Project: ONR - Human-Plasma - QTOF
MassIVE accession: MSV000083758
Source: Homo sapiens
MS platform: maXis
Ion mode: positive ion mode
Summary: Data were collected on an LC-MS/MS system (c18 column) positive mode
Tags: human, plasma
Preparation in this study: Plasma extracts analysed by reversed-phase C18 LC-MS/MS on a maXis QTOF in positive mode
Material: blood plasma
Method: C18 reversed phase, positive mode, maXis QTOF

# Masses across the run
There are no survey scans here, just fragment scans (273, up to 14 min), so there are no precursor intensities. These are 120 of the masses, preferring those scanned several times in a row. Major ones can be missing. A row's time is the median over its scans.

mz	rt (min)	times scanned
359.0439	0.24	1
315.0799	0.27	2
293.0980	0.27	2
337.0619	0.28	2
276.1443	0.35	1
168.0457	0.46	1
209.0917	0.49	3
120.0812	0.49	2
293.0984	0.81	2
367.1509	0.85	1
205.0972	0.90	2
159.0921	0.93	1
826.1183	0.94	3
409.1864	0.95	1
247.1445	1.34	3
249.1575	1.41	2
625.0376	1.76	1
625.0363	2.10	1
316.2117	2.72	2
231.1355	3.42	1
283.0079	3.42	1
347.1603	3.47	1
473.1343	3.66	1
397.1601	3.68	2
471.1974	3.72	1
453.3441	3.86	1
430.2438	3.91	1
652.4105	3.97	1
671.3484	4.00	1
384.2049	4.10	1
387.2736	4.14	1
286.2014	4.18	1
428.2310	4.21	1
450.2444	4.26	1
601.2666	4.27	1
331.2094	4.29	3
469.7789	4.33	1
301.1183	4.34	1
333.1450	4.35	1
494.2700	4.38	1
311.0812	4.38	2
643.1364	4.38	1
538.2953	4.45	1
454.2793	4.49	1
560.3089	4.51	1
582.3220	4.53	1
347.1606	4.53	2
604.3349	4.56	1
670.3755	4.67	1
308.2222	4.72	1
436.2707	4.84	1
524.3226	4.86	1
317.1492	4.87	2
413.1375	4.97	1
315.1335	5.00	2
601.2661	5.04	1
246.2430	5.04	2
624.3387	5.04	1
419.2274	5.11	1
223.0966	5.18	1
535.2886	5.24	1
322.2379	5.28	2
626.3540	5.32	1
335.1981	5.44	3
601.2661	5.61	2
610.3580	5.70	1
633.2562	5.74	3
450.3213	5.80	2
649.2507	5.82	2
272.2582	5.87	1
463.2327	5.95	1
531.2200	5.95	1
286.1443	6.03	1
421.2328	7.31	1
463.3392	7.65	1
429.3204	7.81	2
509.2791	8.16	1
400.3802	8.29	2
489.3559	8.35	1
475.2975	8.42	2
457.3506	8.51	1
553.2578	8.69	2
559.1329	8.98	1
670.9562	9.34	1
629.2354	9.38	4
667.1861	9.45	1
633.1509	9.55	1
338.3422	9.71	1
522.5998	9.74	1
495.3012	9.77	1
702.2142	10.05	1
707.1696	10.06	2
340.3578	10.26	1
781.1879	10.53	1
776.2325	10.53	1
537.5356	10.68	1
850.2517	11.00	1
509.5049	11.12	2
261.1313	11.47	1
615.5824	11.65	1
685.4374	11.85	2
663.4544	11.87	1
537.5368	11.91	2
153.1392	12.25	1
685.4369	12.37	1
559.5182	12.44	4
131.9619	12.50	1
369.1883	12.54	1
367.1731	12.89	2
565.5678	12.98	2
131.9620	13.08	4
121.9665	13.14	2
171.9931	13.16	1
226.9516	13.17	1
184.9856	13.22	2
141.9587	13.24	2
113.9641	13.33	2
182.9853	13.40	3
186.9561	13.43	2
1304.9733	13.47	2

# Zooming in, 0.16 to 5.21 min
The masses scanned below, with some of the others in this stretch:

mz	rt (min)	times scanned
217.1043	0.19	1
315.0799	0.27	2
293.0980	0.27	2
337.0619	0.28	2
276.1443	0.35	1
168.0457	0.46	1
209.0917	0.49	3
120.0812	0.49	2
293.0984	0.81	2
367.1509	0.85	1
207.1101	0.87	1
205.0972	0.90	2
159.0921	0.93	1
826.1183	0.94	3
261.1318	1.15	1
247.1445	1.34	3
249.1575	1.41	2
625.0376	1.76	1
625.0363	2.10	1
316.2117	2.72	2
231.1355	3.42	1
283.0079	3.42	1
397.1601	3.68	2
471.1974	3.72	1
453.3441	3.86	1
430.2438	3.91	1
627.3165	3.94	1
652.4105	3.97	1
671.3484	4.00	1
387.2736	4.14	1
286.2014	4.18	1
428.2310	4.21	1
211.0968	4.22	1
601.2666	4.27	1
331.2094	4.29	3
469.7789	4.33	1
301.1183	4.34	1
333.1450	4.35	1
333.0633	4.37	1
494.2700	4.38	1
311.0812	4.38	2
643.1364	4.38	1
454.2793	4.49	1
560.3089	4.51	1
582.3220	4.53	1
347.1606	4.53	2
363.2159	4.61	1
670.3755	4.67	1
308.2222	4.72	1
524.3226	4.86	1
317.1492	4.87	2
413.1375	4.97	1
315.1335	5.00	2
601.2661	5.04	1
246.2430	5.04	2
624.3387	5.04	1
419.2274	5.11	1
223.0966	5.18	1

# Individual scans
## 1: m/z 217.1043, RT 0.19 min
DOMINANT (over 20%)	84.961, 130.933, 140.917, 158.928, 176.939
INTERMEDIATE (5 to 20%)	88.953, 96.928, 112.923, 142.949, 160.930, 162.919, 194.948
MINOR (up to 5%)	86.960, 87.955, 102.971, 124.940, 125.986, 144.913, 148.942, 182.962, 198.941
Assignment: Likely inorganic or metal-containing ion.

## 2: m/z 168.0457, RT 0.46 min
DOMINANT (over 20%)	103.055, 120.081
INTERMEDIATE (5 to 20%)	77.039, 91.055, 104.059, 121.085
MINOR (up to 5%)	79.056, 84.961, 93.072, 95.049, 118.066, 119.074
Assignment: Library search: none. No confident formula. By mass alone: 103.055 C8H7+.

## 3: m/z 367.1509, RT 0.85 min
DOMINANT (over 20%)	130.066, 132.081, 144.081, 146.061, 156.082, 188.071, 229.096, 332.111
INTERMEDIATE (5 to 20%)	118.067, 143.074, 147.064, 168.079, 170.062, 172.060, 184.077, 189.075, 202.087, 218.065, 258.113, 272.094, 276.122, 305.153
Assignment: Fragments: 188.071 C11H10NO2+, 156.082 C11H10N+, 146.061 C9H8NO+. Tentatively 1-beta-D-Glucopyranosyl-L-tryptophan, NC(Cc1cn(C2OC(CO)C(O)C(O)C2O)c2ccccc12)C(=O)O (C17H22N2O7, [M+H]+).
Chance of each structure for C17H22N2O7 [M+H]+:
  1-beta-D-Glucopyranosyl-L-tryptophan, NC(Cc1cn(C2OC(CO)C(O)C(O)C2O)c2ccccc12)C(=O)O (0.69)
  Tryptophan 2-C-mannoside, NC(Cc1c(C2OC(CO)C(O)C(O)C2O)[nH]c2ccccc12)C(=O)O (0.09)
  something else (0.22)

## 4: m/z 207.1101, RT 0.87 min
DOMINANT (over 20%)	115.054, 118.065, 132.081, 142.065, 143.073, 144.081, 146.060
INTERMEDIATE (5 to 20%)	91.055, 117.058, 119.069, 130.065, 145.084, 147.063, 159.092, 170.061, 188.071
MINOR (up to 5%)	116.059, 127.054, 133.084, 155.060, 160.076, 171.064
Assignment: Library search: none. No confident formula.

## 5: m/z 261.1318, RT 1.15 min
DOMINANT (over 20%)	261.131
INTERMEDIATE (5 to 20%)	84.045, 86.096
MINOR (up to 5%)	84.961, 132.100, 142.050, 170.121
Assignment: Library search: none. No confident formula. By mass alone: 86.096 C5H12N+, 84.045 C4H6NO+. Commonly read as 86.096 (leucine or isoleucine immonium), 84.045 (glutamate or glutamine fragment), though other structures fit.

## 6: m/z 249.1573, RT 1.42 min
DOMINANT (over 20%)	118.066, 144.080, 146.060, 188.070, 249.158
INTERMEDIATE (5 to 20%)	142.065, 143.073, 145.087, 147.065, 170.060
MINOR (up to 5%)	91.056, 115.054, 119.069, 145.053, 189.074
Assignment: Ion formula C12H22N2NaO2+; adduct and structure open. This ion alone may not settle the call. Much of the strong signal is not assigned to this ion.

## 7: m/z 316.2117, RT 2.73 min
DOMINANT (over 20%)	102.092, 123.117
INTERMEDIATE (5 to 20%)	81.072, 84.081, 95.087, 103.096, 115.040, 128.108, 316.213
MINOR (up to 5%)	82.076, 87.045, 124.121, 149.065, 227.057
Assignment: Ion formula probably C16H30NO5+. This spectrum alone may not be enough to confirm it.
Chance of each structure for C16H29NO5 [M+H]+:
  COC(=O)CCC(=O)OCCN1C(C)(C)CC(O)CC1(C)C (0.15)
  C=C(CC(=O)OC)OOCCN1C(C)(C)CC(O)CC1(C)C (0.07)
  COC(=O)CCC(=O)OCCN1C(C)(C)CCC(O)C1(C)C (0.03)
  something else (0.75)

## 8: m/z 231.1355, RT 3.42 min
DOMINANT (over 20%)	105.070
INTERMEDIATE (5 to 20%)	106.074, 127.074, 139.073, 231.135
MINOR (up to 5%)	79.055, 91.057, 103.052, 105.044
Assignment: Tentatively 2-N-[(2-methylphenyl)methyl]-1,3,5-triazine-2,4,6-triamine, Cc1ccccc1CNc1nc(N)nc(N)n1 (C11H14N6, [M+H]+).
Chance of each structure for C11H14N6 [M+H]+:
  2-N-[(2-methylphenyl)methyl]-1,3,5-triazine-2,4,6-triamine, Cc1ccccc1CNc1nc(N)nc(N)n1 (0.50)
  2-N-[(4-methylphenyl)methyl]-1,3,5-triazine-2,4,6-triamine, Cc1ccc(CNc2nc(N)nc(N)n2)cc1 (0.04)
  something else (0.46)

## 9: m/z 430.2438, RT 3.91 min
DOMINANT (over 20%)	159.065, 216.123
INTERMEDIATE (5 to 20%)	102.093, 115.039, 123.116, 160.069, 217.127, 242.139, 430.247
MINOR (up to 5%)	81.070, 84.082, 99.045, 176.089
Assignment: Fragments: 242.139 C12H20NO4+, 216.123 C10H18NO4+, 159.065 C7H11O4+, 123.116 C9H15+, 115.039 C5H7O3+, 81.070 C6H9+. Likely COC(=O)CCC(=O)OCCN1C(C)(C)CC(OC(=O)CCC(=O)OC)CC1(C)C (C21H35NO8, [M+H]+).
Chance of each structure for C21H35NO8 [M+H]+:
  COC(=O)CCC(=O)OCCN1C(C)(C)CC(OC(=O)CCC(=O)OC)CC1(C)C (0.78)
  something else (0.22)

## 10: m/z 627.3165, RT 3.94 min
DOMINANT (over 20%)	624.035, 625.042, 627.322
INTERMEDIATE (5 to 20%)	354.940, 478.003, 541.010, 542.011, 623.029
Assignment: Ion formula probably C31H43N6O8+. This scan alone may not settle the call. Much of the strong signal is not assigned to this ion.

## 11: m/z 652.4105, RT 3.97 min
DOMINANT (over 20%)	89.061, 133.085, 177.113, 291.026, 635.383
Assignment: Ion formula C28H62NO15+; adduct and structure open. This scan alone may not settle the call.

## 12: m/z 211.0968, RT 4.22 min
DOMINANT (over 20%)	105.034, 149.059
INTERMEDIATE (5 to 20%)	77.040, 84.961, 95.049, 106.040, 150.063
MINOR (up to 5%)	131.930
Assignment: Ion formula probably C11H15O4+. This spectrum alone may not be enough to confirm it.
Chance of each structure for C11H14O4 [M+H]+:
  2-(2-Hydroxyethoxy)ethyl benzoate, O=C(OCCOCCO)c1ccccc1 (0.53)
  something else (0.47)

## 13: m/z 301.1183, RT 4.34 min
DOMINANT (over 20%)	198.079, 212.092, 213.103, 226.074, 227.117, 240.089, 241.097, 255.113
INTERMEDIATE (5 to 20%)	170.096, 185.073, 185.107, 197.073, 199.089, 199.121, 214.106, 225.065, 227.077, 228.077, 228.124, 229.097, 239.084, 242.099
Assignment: Assigned product ions: 241.097 C14H13N2O2+, 213.103 C13H13N2O+. Ion C16H17N2O4+, likely [M+H]+ of C16H16N2O4; structure open.

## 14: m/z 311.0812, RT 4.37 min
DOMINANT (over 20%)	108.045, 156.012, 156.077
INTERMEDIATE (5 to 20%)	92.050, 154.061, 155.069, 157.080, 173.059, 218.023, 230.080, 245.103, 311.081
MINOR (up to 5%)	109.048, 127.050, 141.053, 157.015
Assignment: Fragment formulas: 156.077 C6H10N3O2+, 156.012 C6H6NO2S+, 108.045 C6H6NO+. Likely Sulfadimethoxine, COc1cc(NS(=O)(=O)c2ccc(N)cc2)nc(OC)n1 (C12H14N4O4S, [M+H]+).
Chance of each structure for C12H14N4O4S [M+H]+:
  Sulfadimethoxine, COc1cc(NS(=O)(=O)c2ccc(N)cc2)nc(OC)n1 (0.79)
  sulphamoprine, COc1cc(OC)nc(NS(=O)(=O)c2ccc(N)cc2)n1 (0.09)
  Sulfadoxine, COc1ncnc(NS(=O)(=O)c2ccc(N)cc2)c1OC (0.05)
  something else (0.07)

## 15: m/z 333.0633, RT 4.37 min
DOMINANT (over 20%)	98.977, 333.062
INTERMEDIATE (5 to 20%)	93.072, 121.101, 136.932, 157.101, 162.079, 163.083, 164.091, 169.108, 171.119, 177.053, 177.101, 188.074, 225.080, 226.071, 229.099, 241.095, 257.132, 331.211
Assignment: Appears at about the same time as scan 14, and together they fit one molecule, C12H14N4O4S, as [M+H]+ there and [M+Na]+ here. Likely Sulfadimethoxine, COc1cc(NS(=O)(=O)c2ccc(N)cc2)nc(OC)n1 (C12H14N4O4S, [M+Na]+). This ion alone may not settle the call.

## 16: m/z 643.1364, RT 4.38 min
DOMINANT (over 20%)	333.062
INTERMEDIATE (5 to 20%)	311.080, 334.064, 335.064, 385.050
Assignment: Appears at about the same time as scan 14, and the two masses fit one molecule, C12H14N4O4S, as [M+H]+ there and [2M+Na]+ here. So this ion is probably C24H28N8NaO8S2+.

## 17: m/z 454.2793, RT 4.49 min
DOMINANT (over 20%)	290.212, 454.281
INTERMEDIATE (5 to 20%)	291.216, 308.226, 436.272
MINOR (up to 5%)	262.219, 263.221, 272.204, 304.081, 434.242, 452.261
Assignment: Ion C24H40NO7+, likely [M+H]+ of C24H39NO7; structure open.

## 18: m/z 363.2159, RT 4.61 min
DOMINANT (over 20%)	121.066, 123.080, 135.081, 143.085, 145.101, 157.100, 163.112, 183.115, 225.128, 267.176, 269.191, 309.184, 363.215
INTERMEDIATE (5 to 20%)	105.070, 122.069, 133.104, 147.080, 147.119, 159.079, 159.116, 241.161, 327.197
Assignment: Assigned product ions: 267.176 C19H23O+, 121.066 C8H9O+. Likely Hydrocortisone, CC12CCC(=O)C=C1CCC1C2C(O)CC2(C)C1CCC2(O)C(=O)CO (C21H30O5, [M+H]+).
Chance of each structure for C21H30O5 [M+H]+:
  Hydrocortisone, CC12CCC(=O)C=C1CCC1C2C(O)CC2(C)C1CCC2(O)C(=O)CO (0.74)
  CC12CCC(=O)C=C1CCC1(O)C2CCC2(C)C1CCC2(O)C(=O)CO (0.04)
  something else (0.22)

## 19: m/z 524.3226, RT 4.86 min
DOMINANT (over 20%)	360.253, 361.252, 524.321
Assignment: Ion C28H46NO8+, likely [M+H]+ of C28H45NO8; structure open. This scan alone may not settle the call.

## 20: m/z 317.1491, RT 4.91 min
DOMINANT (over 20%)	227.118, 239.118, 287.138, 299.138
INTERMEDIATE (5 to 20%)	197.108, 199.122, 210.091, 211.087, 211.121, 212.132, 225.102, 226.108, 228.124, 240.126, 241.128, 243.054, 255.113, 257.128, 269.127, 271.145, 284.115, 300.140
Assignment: Assigned ions: 239.118 C15H15N2O+, 227.118 C14H15N2O+. Ion C17H21N2O4+, likely [M+H]+ of C17H20N2O4; structure open.

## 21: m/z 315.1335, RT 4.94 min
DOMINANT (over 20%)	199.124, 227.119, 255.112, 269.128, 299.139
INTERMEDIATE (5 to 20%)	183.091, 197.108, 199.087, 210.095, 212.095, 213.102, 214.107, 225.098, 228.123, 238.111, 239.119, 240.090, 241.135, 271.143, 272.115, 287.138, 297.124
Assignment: Ion formula probably C17H19N2O4+. This scan alone may not settle the call.

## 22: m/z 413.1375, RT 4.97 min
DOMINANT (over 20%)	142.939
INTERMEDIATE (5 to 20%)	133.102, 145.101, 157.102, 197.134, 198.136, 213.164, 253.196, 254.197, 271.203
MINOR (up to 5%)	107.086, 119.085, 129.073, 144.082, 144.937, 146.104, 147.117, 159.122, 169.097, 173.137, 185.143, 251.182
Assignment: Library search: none. No confident formula. By mass alone: 157.102 C12H13+, 145.101 C11H13+, 133.102 C10H13+.

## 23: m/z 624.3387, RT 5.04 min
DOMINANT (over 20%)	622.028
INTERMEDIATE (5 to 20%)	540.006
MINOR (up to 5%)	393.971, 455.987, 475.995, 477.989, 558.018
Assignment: Ion formula probably C32H50NO11+. This spectrum alone may not be enough to confirm it. Much of the strong signal is not assigned to this ion.

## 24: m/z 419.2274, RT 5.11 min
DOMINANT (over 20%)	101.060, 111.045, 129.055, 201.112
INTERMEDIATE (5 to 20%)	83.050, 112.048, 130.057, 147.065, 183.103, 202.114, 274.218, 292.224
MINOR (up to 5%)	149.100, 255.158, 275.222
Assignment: Fragments: 201.112 C10H17O4+, 183.103 C10H15O3+, 129.055 C6H9O3+, 111.045 C6H7O2+, 101.060 C5H9O2+, 83.050 C5H7O+. Tentatively (AA-BD)2 linear, O=C(O)CCCCC(=O)OCCCCOC(=O)CCCCC(=O)OCCCCO (C20H34O9, [M+H]+).
Chance of each structure for C20H34O9 [M+H]+:
  (AA-BD)2 linear, O=C(O)CCCCC(=O)OCCCCOC(=O)CCCCC(=O)OCCCCO (0.60)
  something else (0.40)

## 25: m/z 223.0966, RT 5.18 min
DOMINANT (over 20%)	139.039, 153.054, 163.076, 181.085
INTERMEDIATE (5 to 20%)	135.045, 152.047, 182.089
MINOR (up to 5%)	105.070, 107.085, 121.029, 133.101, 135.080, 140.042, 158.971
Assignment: Peaks explained: 181.085 C10H13O3+, 163.076 C10H11O2+, 153.054 C8H9O3+, 139.039 C7H7O3+, 135.045 C8H7O2+, 121.029 C7H5O2+. Ion formula C12H15O4+; adduct and structure open.

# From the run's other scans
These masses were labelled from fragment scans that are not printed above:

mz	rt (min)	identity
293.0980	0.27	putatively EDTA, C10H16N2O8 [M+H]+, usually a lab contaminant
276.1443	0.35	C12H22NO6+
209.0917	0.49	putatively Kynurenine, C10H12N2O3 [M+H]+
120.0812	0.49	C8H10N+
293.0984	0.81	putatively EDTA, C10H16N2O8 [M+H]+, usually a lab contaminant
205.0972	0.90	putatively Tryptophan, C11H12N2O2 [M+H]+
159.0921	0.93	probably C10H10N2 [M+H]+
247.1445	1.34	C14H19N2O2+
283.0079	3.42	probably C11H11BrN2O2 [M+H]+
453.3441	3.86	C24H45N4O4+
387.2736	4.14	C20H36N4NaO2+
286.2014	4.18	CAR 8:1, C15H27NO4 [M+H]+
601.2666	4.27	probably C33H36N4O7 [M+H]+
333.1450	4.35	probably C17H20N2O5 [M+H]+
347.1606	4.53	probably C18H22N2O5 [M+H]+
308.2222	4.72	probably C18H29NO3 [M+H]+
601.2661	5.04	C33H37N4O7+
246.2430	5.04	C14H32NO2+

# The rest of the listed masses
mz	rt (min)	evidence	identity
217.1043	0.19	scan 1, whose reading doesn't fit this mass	unassigned
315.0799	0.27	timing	probably [M+Na]+ of the molecule that gives 293.0980 (putatively EDTA), usually a lab contaminant
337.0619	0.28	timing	probably [M+2Na-H]+ of the molecule that gives 293.0980 (putatively EDTA), usually a lab contaminant
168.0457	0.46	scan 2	unassigned
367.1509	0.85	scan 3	tentatively 1-beta-D-Glucopyranosyl-L-tryptophan, C17H22N2O7 [M+H]+
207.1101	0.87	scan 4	unassigned
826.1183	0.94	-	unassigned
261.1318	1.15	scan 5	unassigned
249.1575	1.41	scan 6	probably C12H22N2NaO2+ (the spectrum may be mixed)
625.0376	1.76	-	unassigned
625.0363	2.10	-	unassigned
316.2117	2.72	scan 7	tentatively C16H30NO5+
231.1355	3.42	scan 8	tentatively 2-N-[(2-methylphenyl)methyl]-1,3,5-triazine-2,4,6-triamine, C11H14N6 [M+H]+
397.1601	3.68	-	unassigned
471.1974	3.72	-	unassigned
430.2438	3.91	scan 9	likely COC(=O)CCC(=O)OCCN1C(C)(C)CC(OC(=O)CCC(=O)OC)CC1(C)C, C21H35NO8 [M+H]+, usually a lab contaminant
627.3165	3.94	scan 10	tentatively C31H43N6O8+ (the spectrum may be mixed)
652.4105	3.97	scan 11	probably C28H62NO15+
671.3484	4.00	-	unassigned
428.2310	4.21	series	likely a PEG-type polymer or detergent, in a series 44.026 Da apart in neutral mass
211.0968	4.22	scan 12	tentatively C11H15O4+
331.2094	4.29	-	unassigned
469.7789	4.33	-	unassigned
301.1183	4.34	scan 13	probably C16H16N2O4 [M+H]+
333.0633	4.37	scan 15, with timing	probably [M+Na]+ of the molecule that gives 311.0812 (likely Sulfadimethoxine), often an added standard
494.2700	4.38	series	likely a PEG-type polymer or detergent, in a series 44.026 Da apart in neutral mass
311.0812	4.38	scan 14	likely Sulfadimethoxine, C12H14N4O4S [M+H]+, often an added standard
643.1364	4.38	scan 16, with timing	probably [2M+Na]+ of the molecule that gives 311.0812 (likely Sulfadimethoxine), often an added standard
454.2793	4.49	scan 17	probably C24H39NO7 [M+H]+
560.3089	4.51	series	likely a PEG-type polymer or detergent, in a series 44.026 Da apart in neutral mass
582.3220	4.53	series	likely a PEG-type polymer or detergent, in a series 44.026 Da apart in neutral mass
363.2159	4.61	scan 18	likely Hydrocortisone, C21H30O5 [M+H]+
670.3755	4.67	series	likely a PEG-type polymer or detergent, in a series 44.026 Da apart in neutral mass
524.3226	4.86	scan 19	probably C28H45NO8 [M+H]+
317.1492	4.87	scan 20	probably C17H20N2O4 [M+H]+
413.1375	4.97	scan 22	unassigned
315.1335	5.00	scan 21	tentatively C17H19N2O4+
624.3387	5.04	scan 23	tentatively C32H50NO11+ (the spectrum may be mixed)
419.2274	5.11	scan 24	tentatively (AA-BD)2 linear, C20H34O9 [M+H]+, usually a lab contaminant
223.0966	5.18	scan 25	C12H15O4+

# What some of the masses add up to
- At 0.27 min, 3 masses probably come from one molecule, putatively EDTA (C10H16N2O8), usually a lab contaminant: 293.0980 [M+H]+, 315.0799 [M+Na]+ and 337.0619 [M+2Na-H]+.
- At 4.38 min, 3 masses probably come from one molecule, likely Sulfadimethoxine (C12H14N4O4S), often an added standard: 311.0812 [M+H]+, 333.0633 [M+Na]+ and 643.1364 [2M+Na]+.